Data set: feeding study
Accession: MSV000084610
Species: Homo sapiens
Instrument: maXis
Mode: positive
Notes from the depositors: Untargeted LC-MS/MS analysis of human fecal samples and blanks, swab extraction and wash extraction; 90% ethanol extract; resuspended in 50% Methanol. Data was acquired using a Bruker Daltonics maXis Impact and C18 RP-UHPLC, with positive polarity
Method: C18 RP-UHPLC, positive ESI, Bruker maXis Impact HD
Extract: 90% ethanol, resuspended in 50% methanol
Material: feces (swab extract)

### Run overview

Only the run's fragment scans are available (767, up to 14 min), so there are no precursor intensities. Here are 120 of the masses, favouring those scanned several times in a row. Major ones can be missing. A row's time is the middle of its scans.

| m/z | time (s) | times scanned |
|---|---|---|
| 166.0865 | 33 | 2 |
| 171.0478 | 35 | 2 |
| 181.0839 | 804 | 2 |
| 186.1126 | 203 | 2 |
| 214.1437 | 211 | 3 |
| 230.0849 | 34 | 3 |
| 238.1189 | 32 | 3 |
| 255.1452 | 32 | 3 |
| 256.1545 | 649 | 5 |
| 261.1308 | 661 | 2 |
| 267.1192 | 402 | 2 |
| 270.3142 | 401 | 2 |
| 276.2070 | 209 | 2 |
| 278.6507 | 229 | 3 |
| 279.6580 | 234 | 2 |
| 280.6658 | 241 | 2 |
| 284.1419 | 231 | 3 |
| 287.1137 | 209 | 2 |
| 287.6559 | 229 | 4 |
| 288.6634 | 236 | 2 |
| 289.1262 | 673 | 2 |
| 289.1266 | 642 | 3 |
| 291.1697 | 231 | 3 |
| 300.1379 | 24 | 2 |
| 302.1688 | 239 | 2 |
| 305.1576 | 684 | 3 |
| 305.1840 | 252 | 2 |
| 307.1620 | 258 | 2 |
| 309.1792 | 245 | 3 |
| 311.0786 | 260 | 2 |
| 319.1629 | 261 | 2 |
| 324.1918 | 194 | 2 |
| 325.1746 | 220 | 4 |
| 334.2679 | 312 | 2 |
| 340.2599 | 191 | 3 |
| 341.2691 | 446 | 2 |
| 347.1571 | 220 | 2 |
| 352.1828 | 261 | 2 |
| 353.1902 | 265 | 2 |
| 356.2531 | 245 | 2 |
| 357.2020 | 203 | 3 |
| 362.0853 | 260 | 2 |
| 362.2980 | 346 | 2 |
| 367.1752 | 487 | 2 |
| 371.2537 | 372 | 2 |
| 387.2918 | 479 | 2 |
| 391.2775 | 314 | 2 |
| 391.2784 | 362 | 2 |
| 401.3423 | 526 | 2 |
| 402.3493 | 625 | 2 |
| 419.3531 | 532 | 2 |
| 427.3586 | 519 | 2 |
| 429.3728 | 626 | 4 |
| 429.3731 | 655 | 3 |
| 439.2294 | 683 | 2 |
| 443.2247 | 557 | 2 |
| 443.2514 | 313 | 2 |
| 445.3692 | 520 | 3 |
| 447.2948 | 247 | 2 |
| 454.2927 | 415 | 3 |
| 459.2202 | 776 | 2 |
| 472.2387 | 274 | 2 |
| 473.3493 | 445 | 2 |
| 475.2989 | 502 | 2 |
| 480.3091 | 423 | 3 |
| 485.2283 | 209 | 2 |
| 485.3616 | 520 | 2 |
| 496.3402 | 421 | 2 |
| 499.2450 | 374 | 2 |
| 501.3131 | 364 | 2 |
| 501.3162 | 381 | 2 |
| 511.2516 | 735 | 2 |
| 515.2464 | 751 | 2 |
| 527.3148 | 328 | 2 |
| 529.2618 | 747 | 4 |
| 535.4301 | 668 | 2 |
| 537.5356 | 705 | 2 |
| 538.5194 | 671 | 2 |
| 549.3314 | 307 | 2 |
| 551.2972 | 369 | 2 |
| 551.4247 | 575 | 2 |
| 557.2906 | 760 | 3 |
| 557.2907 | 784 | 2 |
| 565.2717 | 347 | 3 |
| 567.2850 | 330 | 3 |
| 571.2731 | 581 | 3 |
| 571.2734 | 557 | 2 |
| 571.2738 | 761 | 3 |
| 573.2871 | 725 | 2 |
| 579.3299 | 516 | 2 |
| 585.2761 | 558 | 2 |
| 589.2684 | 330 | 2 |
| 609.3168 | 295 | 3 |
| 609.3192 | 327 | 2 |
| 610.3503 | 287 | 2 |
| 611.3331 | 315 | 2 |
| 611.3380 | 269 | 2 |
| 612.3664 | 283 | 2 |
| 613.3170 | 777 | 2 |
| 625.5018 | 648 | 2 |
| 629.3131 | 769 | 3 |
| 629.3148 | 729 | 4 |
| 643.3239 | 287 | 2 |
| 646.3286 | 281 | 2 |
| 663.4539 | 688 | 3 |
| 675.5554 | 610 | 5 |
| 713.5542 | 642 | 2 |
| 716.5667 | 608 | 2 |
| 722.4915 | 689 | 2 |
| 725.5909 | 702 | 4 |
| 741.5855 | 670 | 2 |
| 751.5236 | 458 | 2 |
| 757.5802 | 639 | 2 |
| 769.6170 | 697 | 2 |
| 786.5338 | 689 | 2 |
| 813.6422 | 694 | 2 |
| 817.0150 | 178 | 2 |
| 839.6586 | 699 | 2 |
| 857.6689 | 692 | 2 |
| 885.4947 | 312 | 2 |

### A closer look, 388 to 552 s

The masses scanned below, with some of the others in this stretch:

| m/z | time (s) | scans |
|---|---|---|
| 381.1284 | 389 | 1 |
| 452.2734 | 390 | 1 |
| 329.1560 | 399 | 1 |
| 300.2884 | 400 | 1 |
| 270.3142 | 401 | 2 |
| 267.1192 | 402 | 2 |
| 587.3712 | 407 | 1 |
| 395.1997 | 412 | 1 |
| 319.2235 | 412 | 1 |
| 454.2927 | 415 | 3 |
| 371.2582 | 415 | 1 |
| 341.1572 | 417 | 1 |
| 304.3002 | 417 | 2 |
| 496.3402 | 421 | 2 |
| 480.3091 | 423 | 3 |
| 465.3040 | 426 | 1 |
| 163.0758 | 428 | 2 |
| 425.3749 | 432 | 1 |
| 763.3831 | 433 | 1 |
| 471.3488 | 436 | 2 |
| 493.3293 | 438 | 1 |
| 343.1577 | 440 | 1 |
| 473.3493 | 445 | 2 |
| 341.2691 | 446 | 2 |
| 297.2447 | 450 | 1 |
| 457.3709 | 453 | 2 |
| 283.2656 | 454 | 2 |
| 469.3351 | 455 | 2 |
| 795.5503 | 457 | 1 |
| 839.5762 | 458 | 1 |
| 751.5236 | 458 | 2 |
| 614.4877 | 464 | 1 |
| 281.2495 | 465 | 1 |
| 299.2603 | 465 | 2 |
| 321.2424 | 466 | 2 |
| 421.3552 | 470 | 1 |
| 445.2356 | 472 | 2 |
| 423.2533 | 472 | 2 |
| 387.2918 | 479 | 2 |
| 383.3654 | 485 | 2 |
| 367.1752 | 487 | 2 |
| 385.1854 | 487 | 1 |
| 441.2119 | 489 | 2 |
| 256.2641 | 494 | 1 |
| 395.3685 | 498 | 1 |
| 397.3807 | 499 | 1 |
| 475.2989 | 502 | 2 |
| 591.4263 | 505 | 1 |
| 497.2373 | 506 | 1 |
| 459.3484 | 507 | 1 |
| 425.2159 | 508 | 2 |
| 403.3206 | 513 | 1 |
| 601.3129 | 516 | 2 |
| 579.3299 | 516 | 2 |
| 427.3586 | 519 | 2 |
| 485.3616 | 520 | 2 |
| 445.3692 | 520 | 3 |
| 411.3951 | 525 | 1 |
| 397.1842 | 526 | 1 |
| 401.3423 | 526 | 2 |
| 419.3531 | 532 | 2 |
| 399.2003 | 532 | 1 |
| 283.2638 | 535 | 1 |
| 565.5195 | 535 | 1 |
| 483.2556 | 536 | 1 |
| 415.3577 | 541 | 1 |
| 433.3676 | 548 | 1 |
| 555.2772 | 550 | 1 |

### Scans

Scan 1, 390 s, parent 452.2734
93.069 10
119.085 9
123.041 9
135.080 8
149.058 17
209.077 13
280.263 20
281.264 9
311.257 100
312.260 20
Tentatively the lipid LPE 16:1 (C21H42NO7P, [M+H]+).
Assigned peaks: 311.257 C19H35O3+ | 280.263 C18H34NO+ | 149.058 C9H9O2+ | 135.080 C9H11O+ | 119.085 C9H11+ | 93.069 C7H9+

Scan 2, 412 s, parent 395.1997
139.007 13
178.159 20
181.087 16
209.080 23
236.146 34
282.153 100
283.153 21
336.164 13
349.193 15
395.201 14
Neutral losses: CH2O2 to 349.193. Ranked ion formulas (unconfirmed): C20H31N2O4S+ 0.54. Top candidate: [M+H]+ of C20H30N2O4S. Under C20H31N2O4S+: peaks explained: 349.193 C19H29N2O2S+, 336.164 C18H26NO3S+, 283.153 C19H23S+, 282.153 C15H24NO2S+, 181.087 C10H13O3+, 178.159 C12H20N+, 139.007 C3H7O4S+. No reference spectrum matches.

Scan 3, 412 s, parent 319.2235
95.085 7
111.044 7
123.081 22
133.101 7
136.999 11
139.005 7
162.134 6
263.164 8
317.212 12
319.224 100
Ion formula C18H32NaO3+; adduct and structure open. Another ion of the same compound would help confirm this.
Assigned peaks: 319.224 C18H32NaO3+ precursor | 263.164 C14H24NaO3+ (C4H8 lost)

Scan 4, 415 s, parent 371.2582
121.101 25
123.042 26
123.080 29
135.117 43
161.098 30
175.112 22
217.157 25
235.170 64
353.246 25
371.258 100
[M+H]+ of C24H34O3; probably 3-oxochola-4,6-dien-24-oate, CC(CCC(=O)O)C1CCC2C3C=CC4=CC(=O)CCC4(C)C3CCC12C or a near isomer. Class: Steroids and steroid derivatives.
Structure candidates for C24H34O3 [M+H]+, most likely first: 3-oxochola-4,6-dien-24-oate, CC(CCC(=O)O)C1CCC2C3C=CC4=CC(=O)CCC4(C)C3CCC12C: 0.40 | C=CCC1CC2=CC(=O)CCC2(C)C2CCC3(C)C(CC(=O)O)CCC3C12: 0.03 | other: 0.57
Assigned peaks: 371.258 C24H35O3+ precursor | 353.246 C24H33O2+ (H2O lost) | 235.170 C15H23O2+ | 217.157 C15H21O+ | 175.112 C12H15O+ | 161.098 C11H13O+ | 135.117 C10H15+ | 121.101 C9H13+

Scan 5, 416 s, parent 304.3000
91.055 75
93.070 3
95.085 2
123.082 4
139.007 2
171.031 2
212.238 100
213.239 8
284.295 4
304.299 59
Benzododecinium, CCCCCCCCCCCC[N+](C)(C)Cc1ccccc1 or a close isomer (C21H38N, [M]+). Class: Benzene and substituted derivatives.
Assigned peaks: 304.299 C21H38N+ precursor | 212.238 C14H30N+ (C7H8 lost) | 91.055 C7H7+

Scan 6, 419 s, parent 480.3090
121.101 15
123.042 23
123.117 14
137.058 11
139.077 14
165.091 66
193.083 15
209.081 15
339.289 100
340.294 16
Level 3: LPE 18:1 | C23H46NO7P | [M+H]+. The chain is known only by its carbons and double bonds.
Assigned peaks: 339.289 C21H39O3+ | 165.091 C10H13O2+ | 139.077 C8H11O2+ | 123.117 C9H15+ | 121.101 C9H13+

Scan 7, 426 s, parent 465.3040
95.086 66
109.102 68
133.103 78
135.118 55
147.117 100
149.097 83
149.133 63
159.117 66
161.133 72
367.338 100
Ion formula C27H45O4S+; adduct and structure open. Class: Steroids and steroid derivatives.
Assigned peaks: 367.338 C27H43+ (H2O4S lost) | 161.133 C12H17+ | 159.117 C12H15+ | 149.133 C11H17+ | 149.097 C10H13O+ | 147.117 C11H15+ | 135.118 C10H15+ | 133.103 C10H13+ | 109.102 C8H13+ | 95.086 C7H11+

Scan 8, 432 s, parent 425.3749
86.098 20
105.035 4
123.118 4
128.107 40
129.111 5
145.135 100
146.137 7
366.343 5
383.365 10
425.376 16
Likely formula C25H48N2O3 ([M+H]+, ion C25H49N2O3+).
Assigned peaks: 425.376 C25H49N2O3+ precursor | 383.365 C23H47N2O2+ (C2H2O lost) | 145.135 C7H17N2O+ | 128.107 C7H14NO+ | 123.118 C9H15+ | 105.035 C7H5O+ | 86.098 C5H12N+

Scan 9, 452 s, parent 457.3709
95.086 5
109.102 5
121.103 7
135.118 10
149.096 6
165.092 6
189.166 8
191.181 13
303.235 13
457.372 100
Likely formula C30H48O3 ([M+H]+, ion C30H49O3+).
Assigned peaks: 457.372 C30H49O3+ precursor | 303.235 C20H31O2+ | 191.181 C14H23+ | 189.166 C14H21+ | 165.092 C10H13O2+ | 149.096 C10H13O+ | 135.118 C10H15+ | 121.103 C9H13+ | 109.102 C8H13+ | 95.086 C7H11+

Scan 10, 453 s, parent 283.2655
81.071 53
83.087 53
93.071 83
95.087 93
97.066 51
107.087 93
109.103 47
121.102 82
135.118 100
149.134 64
C18H34O2, [M+H]+: FA 18:1 or an isomer (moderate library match). Double-bond position and branching are not determined. Belongs to fatty acid.
Assigned peaks: 149.134 C11H17+ | 135.118 C10H15+ | 121.102 C9H13+ | 109.103 C8H13+ | 107.087 C8H11+ | 97.066 C6H9O+ | 95.087 C7H11+ | 93.071 C7H9+ | 83.087 C6H11+ | 81.071 C6H9+

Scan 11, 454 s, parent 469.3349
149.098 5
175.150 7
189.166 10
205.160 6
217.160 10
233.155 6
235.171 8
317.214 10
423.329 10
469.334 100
Ion formula C30H45O4+; adduct and structure open.
Assigned peaks: 469.334 C30H45O4+ precursor | 423.329 C29H43O2+ (CH2O2 lost) | 317.214 C20H29O3+ | 235.171 C15H23O2+ | 233.155 C15H21O2+ | 217.160 C15H21O+ | 205.160 C14H21O+ | 189.166 C14H21+ | 175.150 C13H19+ | 149.098 C10H13O+

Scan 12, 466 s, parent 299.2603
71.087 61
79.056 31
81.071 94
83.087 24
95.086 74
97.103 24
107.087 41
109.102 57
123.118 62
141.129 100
[M+H]+ of C18H34O3; best candidate, uncertain: 10-Oxooctadecanoic acid, CCCCCCCCC(=O)CCCCCCCCC(=O)O.
Structure candidates for C18H34O3 [M+H]+, most likely first: 10-Oxooctadecanoic acid, CCCCCCCCC(=O)CCCCCCCCC(=O)O: 0.65 | other: 0.35
Assigned peaks: 141.129 C9H17O+ | 123.118 C9H15+ | 109.102 C8H13+ | 107.087 C8H11+ | 97.103 C7H13+ | 95.086 C7H11+ | 83.087 C6H11+ | 81.071 C6H9+ | 79.056 C6H7+ | 71.087 C5H11+

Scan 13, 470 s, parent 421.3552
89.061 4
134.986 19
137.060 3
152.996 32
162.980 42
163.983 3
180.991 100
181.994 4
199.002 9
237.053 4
Best ion formula, uncertain: C23H49O6+. Some main peaks are unassigned, so the spectrum may be mixed.

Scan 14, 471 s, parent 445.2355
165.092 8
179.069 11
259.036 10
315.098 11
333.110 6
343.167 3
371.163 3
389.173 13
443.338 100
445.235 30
Best ion formula, uncertain: C20H39NaO7P+. This scan alone may not settle the call. Some main peaks are unassigned, so the spectrum may be mixed.

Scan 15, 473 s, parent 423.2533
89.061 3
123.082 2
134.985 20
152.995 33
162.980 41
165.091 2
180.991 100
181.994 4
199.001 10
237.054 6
[M+H]+ of C20H39O7P; best candidate, uncertain: dibutyl 2-dibutoxyphosphorylbutanedioate, CCCCOC(=O)CC(C(=O)OCCCC)P(=O)(OCCCC)OCCCC. This scan alone may not settle the call.
Structure candidates for C20H39O7P [M+H]+, most likely first: dibutyl 2-dibutoxyphosphorylbutanedioate, CCCCOC(=O)CC(C(=O)OCCCC)P(=O)(OCCCC)OCCCC: 0.57 | other: 0.43
Assigned peaks: 237.054 C8H14O6P+ | 180.991 C4H6O6P+ | 162.980 C4H4O5P+ | 152.995 C3H6O5P+ | 134.985 C3H4O4P+

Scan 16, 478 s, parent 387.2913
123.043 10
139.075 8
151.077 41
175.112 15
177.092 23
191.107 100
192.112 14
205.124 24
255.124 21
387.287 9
Best ion formula, uncertain: C25H39O3+. This scan alone may not settle the call.
Structure candidates, most likely first: 11'-Carboxy-gamma-chromanol, Cc1c(O)cc2c(c1C)OC(C)(CCCC(C)CCCC(C)CCC(=O)O)CC2 as [M+H-H2O]+: 0.08 | CCCCCCCC=CCC1(C)CCc2c(C)c(OC(C)=O)c(C)c(C)c2O1 as [M+H]+: 0.07 | CC(=O)C(C)CCCC(C)=CCCC1(C)CCc2c(C)c(O)c(C)c(C)c2O1 as [M+H]+: 0.04 | other: 0.81
Assigned peaks: 387.287 C25H39O3+ precursor | 205.124 C13H17O2+ | 191.107 C12H15O2+ | 177.092 C11H13O2+ | 175.112 C12H15O+ | 151.077 C9H11O2+ | 139.075 C8H11O2+

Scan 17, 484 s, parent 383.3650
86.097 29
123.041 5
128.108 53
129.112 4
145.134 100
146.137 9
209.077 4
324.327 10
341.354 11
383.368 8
Likely formula C23H46N2O2 ([M+H]+, ion C23H47N2O2+).
Structure candidates for C23H46N2O2 [M+H]+, most likely first: CCCCCCCCCCCCCCCC(=O)NCCCCCNC(C)=O (in silico): 0.19 | other: 0.81
Assigned peaks: 383.368 C23H47N2O2+ precursor | 341.354 C21H45N2O+ (C2H2O lost) | 324.327 C21H42NO+ (C2H5NO lost) | 145.134 C7H17N2O+ | 128.108 C7H14NO+ | 86.097 C5H12N+

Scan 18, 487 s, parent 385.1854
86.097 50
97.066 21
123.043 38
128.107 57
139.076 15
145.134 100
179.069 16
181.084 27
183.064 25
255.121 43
Best ion formula, uncertain: C19H25N6OS+. Another ion of the same compound would help confirm this.
Assigned peaks: 181.084 C6H9N6O+ | 179.069 C6H7N6O+ | 145.134 C7H17N2O+ | 128.107 C7H14NO+ | 97.066 C6H9O+ | 86.097 C5H12N+

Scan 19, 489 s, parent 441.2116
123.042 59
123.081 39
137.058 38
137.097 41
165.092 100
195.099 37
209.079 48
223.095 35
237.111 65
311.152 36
Best ion formula, uncertain: C20H34NaO9+. This scan alone may not settle the call.
Assigned peaks: 311.152 C16H23O6+ | 195.099 C9H16NaO3+ | 165.092 C10H13O2+ | 137.097 C9H13O+ | 137.058 C6H10NaO2+

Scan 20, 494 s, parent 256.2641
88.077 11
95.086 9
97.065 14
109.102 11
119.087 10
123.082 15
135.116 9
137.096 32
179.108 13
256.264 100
Ion formula C16H34NO+; adduct and structure open.

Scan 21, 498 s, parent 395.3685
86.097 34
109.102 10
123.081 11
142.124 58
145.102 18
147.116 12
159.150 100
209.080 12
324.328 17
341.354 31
Fragments with one fitting formula: 109.102 C8H13+, 86.097 C5H12N+. Formula: undetermined. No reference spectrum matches.

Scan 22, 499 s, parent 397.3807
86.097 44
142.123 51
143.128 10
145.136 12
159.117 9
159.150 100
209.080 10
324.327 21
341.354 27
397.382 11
Likely formula C24H48N2O2 ([M+H]+, ion C24H49N2O2+).
Structure candidates for C24H48N2O2 [M+H]+, most likely first: CCCCCCCCCCCCCCCC(=O)NCCCCCNC(=O)CC (in silico): 0.13 | other: 0.87
Assigned peaks: 397.382 C24H49N2O2+ precursor | 341.354 C21H45N2O+ (C3H4O lost) | 324.327 C21H42NO+ (C3H7NO lost) | 159.150 C8H19N2O+ | 159.117 C12H15+ | 145.136 C7H17N2O+ | 142.123 C8H16NO+ | 86.097 C5H12N+

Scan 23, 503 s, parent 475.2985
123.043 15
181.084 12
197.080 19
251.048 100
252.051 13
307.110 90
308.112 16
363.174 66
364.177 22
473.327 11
Likely formula C28H43O4P ([M+H]+, ion C28H44O4P+).
Structure candidates for C28H43O4P [M+H]+, most likely first: bis(2,4-ditert-butylphenyl) hydrogen phosphate, CC(C)(C)c1ccc(OP(=O)(O)Oc2ccc(C(C)(C)C)cc2C(C)(C)C)c(C(C)(C)C)c1: 0.44 | bis(2,6-ditert-butylphenyl) hydrogen phosphate, CC(C)(C)c1cccc(C(C)(C)C)c1OP(=O)(O)Oc1c(C(C)(C)C)cccc1C(C)(C)C: 0.07 | bis(4-tert-butylphenyl) 2-ethylhexyl phosphate, CCCCC(CC)COP(=O)(Oc1ccc(C(C)(C)C)cc1)Oc1ccc(C(C)(C)C)cc1: 0.04 | CC(C)(C)CC(C)(C)c1ccc(OP(=O)(O)Oc2ccc(C(C)(C)CC(C)(C)C)cc2)cc1: 0.03 | other: 0.42
Assigned peaks: 363.174 C20H28O4P+ | 307.110 C16H20O4P+

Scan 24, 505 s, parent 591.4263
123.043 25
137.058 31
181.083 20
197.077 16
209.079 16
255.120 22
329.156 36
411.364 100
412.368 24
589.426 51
Best ion formula, uncertain: C35H59O7+.
Assigned peaks: 411.364 C29H47O+ | 255.120 C20H15+

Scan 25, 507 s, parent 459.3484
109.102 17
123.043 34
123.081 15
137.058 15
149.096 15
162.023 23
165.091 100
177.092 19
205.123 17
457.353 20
Best ion formula, uncertain: C29H47O4+. Class: Prenol lipids.
Assigned peaks: 205.123 C13H17O2+ | 177.092 C11H13O2+ | 165.091 C10H13O2+ | 149.096 C10H13O+ | 109.102 C8H13+

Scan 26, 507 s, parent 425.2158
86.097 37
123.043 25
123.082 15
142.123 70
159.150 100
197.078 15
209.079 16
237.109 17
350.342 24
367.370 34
Fragments with one fitting formula: 86.097 C5H12N+. Formula: undetermined. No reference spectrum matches.

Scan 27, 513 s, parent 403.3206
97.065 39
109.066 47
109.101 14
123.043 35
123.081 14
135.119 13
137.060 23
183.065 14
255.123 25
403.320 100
Best ion formula, uncertain: C26H43O3+. Class: Steroids and steroid derivatives.
Structure candidates for C26H42O3 [M+H]+, most likely first: CC(OCCC(C)(C)O)C1CCC2C3CCC4=CC(=O)CCC4(C)C3CCC12C: 0.05 | CCCCCCOC1(C)CCC2C3CCC4=CC(=O)CCC4(C)C3C(O)CC21C: 0.04 | CCOC(OCC)C(C)C1CCC2C3CCC4=CC(=O)CCC4(C)C3CCC12C: 0.03 | other: 0.88
Assigned peaks: 403.320 C26H43O3+ precursor | 137.060 C8H9O2+ | 135.119 C10H15+ | 109.101 C8H13+ | 109.066 C7H9O+ | 97.065 C6H9O+

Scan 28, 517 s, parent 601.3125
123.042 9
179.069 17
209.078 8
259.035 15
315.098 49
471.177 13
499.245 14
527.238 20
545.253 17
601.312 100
Likely formula C28H51O10P ([M+Na]+, ion C28H51NaO10P+).
Assigned peaks: 601.312 C28H51NaO10P+ precursor | 545.253 C24H43NaO10P+ (C4H8 lost) | 527.238 C24H41NaO9P+ (C4H10O lost) | 471.177 C20H33NaO9P+

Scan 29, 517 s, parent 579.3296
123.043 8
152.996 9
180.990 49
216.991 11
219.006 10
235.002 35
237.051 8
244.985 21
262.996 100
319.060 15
Comes out with scan 28, and together they fit one molecule, C28H51O10P, as [M+Na]+ there and [M+H]+ here. So this ion is probably C28H52O10P+.
Assigned peaks: 244.985 C8H6O7P+ | 237.051 C8H14O6P+ | 216.991 C7H6O6P+ | 180.990 C4H6O6P+ | 152.996 C3H6O5P+

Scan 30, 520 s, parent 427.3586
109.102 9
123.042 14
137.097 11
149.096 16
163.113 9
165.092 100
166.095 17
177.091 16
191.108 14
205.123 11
Ion formula C29H47O2+; adduct and structure open. Class: Prenol lipids.
Structure candidates for C29H46O2 [M+H]+, most likely first: CC(C)=CCCC(C)=CCCC(C)CCCC1(C)CCc2c(C)c(O)c(C)c(C)c2O1: 0.41 | other: 0.59
Assigned peaks: 205.123 C13H17O2+ | 191.108 C12H15O2+ | 177.091 C11H13O2+ | 165.092 C10H13O2+ | 163.113 C11H15O+ | 149.096 C10H13O+ | 137.097 C9H13O+ | 109.102 C8H13+

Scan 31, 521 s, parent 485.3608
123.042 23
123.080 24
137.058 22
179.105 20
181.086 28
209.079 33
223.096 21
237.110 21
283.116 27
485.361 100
Best ion formula, uncertain: C31H49O4+. This scan alone may not settle the call. Some main peaks are unassigned, so the spectrum may be mixed.

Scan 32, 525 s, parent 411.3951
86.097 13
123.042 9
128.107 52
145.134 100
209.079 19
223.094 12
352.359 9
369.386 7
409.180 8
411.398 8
Likely formula C25H50N2O2 ([M+H]+, ion C25H51N2O2+).
Structure candidates for C25H50N2O2 [M+H]+, most likely first: CCCCCCCCCCCCCCCCCC(=O)NCCCCCNC(C)=O (in silico): 0.20 | other: 0.80
Assigned peaks: 411.398 C25H51N2O2+ precursor | 369.386 C23H49N2O+ (C2H2O lost) | 352.359 C23H46NO+ (C2H5NO lost) | 145.134 C7H17N2O+ | 128.107 C7H14NO+ | 86.097 C5H12N+

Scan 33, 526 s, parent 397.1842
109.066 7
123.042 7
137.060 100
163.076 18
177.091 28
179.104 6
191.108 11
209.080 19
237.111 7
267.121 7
Ranked ion formulas (unconfirmed): C15H29N2O10+ 0.08. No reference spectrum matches.

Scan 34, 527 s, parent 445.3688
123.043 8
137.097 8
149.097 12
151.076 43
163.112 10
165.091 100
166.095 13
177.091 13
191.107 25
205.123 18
Ion formula C29H49O3+; adduct and structure open. This scan alone may not settle the call.
Assigned peaks: 205.123 C13H17O2+ | 191.107 C12H15O2+ | 177.091 C11H13O2+ | 165.091 C10H13O2+ | 163.112 C11H15O+ | 151.076 C9H11O2+ | 149.097 C10H13O+ | 137.097 C9H13O+

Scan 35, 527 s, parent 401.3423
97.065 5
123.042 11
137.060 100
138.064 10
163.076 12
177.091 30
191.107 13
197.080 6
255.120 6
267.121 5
Ion formula C27H45O2+; adduct and structure open. Class: Prenol lipids.
Assigned peaks: 191.107 C12H15O2+ | 177.091 C11H13O2+ | 163.076 C10H11O2+ | 137.060 C8H9O2+ | 97.065 C6H9O+

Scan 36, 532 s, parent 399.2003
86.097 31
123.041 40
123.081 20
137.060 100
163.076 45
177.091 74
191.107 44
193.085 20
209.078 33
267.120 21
Fragments with one fitting formula: 86.097 C5H12N+. Ranked ion formulas (unconfirmed): C15H31N2O10+ 0.09. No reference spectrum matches.

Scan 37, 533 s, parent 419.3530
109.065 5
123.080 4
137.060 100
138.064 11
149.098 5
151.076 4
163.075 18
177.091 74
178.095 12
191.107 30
[M+H]+ of C27H46O3; a weak lead is Cc1cc(O)cc2c1OC(C)(CCCC(C)CCCC(C)CCCC(C)CO)CC2 or something close to it. Class: Prenol lipids.
Structure candidates for C27H46O3 [M+H]+, most likely first: Cc1cc(O)cc2c1OC(C)(CCCC(C)CCCC(C)CCCC(C)CO)CC2: 0.44 | other: 0.56
Assigned peaks: 191.107 C12H15O2+ | 177.091 C11H13O2+ | 163.075 C10H11O2+ | 149.098 C10H13O+ | 137.060 C8H9O2+ | 109.065 C7H9O+

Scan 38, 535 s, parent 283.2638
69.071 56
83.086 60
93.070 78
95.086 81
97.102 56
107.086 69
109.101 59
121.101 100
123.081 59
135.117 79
Likely formula C18H34O2 ([M+H]+, ion C18H35O2+).
Assigned peaks: 135.117 C10H15+ | 121.101 C9H13+ | 109.101 C8H13+ | 107.086 C8H11+ | 97.102 C7H13+ | 95.086 C7H11+ | 93.070 C7H9+ | 83.086 C6H11+ | 69.071 C5H9+

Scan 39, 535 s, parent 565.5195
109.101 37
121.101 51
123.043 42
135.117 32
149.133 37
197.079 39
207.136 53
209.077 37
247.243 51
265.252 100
Comes out with scan 38, and the two masses fit one molecule, C18H34O2, as [M+H]+ there and [2M+H]+ here. So this ion is probably C36H69O4+.
Assigned peaks: 265.252 C18H33O+ | 247.243 C18H31+ | 149.133 C11H17+ | 135.117 C10H15+ | 121.101 C9H13+ | 109.101 C8H13+

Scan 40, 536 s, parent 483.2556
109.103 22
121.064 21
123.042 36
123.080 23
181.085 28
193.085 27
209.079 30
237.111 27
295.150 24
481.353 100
Fragments with one fitting formula: 109.103 C8H13+. Formula: undetermined. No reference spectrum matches.

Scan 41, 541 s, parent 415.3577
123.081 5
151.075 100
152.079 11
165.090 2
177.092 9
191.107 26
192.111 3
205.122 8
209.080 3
Likely formula C28H46O2 ([M+H]+, ion C28H47O2+). Class: Prenol lipids.
Structure candidates for C28H46O2 [M+H]+, most likely first: CC(C)=CCCC(C)CCCC(C)CCCC1(C)CCc2cc(O)c(C)c(C)c2O1: 0.20 | CC(C)=CCCC(C)CCCC(C)CCCC1(C)CCc2c(C)c(O)cc(C)c2O1: 0.13 | other: 0.67
Assigned peaks: 205.122 C13H17O2+ | 191.107 C12H15O2+ | 177.092 C11H13O2+ | 151.075 C9H11O2+

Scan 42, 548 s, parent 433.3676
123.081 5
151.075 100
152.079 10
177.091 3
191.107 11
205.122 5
Likely formula C28H48O3 ([M+H]+, ion C28H49O3+).
Assigned peaks: 205.122 C13H17O2+ | 191.107 C12H15O2+ | 151.075 C9H11O2+

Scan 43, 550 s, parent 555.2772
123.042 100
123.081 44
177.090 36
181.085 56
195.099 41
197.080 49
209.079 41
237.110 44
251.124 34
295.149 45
Ranked ion formulas (unconfirmed): C26H44NaO11+ 0.11. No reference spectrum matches.

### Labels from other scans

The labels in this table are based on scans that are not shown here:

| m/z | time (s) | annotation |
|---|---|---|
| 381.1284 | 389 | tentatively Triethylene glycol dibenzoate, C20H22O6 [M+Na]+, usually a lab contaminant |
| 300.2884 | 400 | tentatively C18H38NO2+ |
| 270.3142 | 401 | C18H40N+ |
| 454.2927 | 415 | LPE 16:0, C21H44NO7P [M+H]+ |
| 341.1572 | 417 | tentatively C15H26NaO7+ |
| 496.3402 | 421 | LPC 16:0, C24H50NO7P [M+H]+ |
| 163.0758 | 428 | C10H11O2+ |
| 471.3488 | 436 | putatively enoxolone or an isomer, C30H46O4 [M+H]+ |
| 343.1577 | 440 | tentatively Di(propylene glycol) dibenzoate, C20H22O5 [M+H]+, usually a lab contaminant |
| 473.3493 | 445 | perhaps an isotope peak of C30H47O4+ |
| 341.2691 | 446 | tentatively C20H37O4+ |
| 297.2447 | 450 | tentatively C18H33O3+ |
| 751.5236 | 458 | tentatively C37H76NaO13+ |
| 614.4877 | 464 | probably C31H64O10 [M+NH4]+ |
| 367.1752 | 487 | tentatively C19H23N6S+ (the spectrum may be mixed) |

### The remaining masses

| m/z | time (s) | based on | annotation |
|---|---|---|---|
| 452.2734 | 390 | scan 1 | tentatively LPE 16:1, C21H42NO7P [M+H]+ |
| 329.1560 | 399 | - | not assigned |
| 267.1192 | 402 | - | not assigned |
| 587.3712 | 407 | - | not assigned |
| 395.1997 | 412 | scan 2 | not assigned |
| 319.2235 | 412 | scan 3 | probably C18H32NaO3+ |
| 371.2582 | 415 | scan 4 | likely 3-oxochola-4,6-dien-24-oate or an isomer, C24H34O3 [M+H]+ |
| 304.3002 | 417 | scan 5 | Benzododecinium or an isomer, C21H38N [M]+, usually a lab contaminant |
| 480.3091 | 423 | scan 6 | LPE 18:1, C23H46NO7P [M+H]+ |
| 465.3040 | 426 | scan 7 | C27H45O4S+ |
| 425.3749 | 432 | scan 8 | probably C25H48N2O3 [M+H]+ |
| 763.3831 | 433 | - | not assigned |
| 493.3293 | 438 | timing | probably [M+Na]+ of the molecule that gives 471.3488 (putatively enoxolone or an isomer) |
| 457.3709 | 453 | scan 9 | probably C30H48O3 [M+H]+ |
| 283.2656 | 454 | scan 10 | tentatively FA 18:1 or an isomer, C18H34O2 [M+H]+ |
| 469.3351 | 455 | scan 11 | C30H45O4+ |
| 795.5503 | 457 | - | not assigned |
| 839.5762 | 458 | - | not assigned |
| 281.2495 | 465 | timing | probably [M+H-H2O]+ of the molecule that gives 299.2603 (tentatively 10-Oxooctadecanoic acid) |
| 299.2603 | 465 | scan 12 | tentatively 10-Oxooctadecanoic acid, C18H34O3 [M+H]+ |
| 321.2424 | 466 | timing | probably [M+Na]+ of the molecule that gives 299.2603 (tentatively 10-Oxooctadecanoic acid) |
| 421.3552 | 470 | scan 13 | tentatively C23H49O6+ (the spectrum may be mixed) |
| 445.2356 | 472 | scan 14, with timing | probably [M+Na]+ of the molecule that gives 423.2533 (tentatively dibutyl 2-dibutoxyphosphorylbutanedioate), usually a lab contaminant |
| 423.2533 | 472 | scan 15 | tentatively dibutyl 2-dibutoxyphosphorylbutanedioate, C20H39O7P [M+H]+, usually a lab contaminant |
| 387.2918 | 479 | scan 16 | tentatively C25H39O3+ |
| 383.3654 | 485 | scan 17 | probably C23H46N2O2 [M+H]+ |
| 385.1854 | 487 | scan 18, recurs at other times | tentatively C19H25N6OS+ (perhaps background, or a peak's tail) |
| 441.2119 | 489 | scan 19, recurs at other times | tentatively C20H34NaO9+ (perhaps background, or a peak's tail) |
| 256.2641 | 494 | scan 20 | probably C16H34NO+ |
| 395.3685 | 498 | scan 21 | not assigned |
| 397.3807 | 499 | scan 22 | probably C24H48N2O2 [M+H]+ |
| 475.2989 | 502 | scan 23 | probably C28H43O4P [M+H]+ |
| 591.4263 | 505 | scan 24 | tentatively C35H59O7+ |
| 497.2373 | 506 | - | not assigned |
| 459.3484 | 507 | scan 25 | tentatively C29H47O4+ |
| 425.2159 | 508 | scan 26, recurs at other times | not assigned (perhaps background, or a peak's tail) |
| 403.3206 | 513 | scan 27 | tentatively C26H43O3+ |
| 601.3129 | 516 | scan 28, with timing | probably [M+Na]+ of the molecule that gives 579.3299 (C28H51O10P) |
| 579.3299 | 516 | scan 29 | probably C28H51O10P [M+H]+ |
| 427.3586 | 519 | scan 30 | C29H47O2+ |
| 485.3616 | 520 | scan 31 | tentatively C31H49O4+ (the spectrum may be mixed) |
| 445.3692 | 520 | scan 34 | probably C29H49O3+ |
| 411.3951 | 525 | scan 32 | probably C25H50N2O2 [M+H]+ |
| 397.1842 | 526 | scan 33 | not assigned |
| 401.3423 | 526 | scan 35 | C27H45O2+ |
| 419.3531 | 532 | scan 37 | tentatively Cc1cc(O)cc2c1OC(C)(CCCC(C)CCCC(C)CCCC(C)CO)CC2 or an isomer, C27H46O3 [M+H]+ |
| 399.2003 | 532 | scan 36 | not assigned |
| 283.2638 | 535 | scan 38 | probably C18H34O2 [M+H]+ |
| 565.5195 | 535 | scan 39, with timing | probably [2M+H]+ of the molecule that gives 283.2638 (C18H34O2) |
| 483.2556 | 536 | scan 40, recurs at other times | not assigned (perhaps background, or a peak's tail) |
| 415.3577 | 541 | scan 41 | probably C28H46O2 [M+H]+ |
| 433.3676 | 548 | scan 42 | probably C28H48O3 [M+H]+ |
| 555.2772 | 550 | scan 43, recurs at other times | not assigned (perhaps background, or a peak's tail) |

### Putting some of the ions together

- At 436 s, 2 masses probably come from one molecule, putatively enoxolone or an isomer (C30H46O4): 471.3488 [M+H]+ and 493.3293 [M+Na]+.
- At 465 s, 3 masses probably come from one molecule, tentatively 10-Oxooctadecanoic acid (C18H34O3): 299.2603 [M+H]+, 321.2424 [M+Na]+ and 281.2495 [M+H-H2O]+.
- At 472 s, 2 masses probably come from one molecule, tentatively dibutyl 2-dibutoxyphosphorylbutanedioate (C20H39O7P), usually a lab contaminant: 423.2533 [M+H]+ and 445.2356 [M+Na]+.
- At 516 s, 2 masses probably come from one molecule, C28H51O10P: 579.3299 [M+H]+ and 601.3129 [M+Na]+.
- At 535 s, 2 masses probably come from one molecule, C18H34O2: 283.2638 [M+H]+ and 565.5195 [2M+H]+.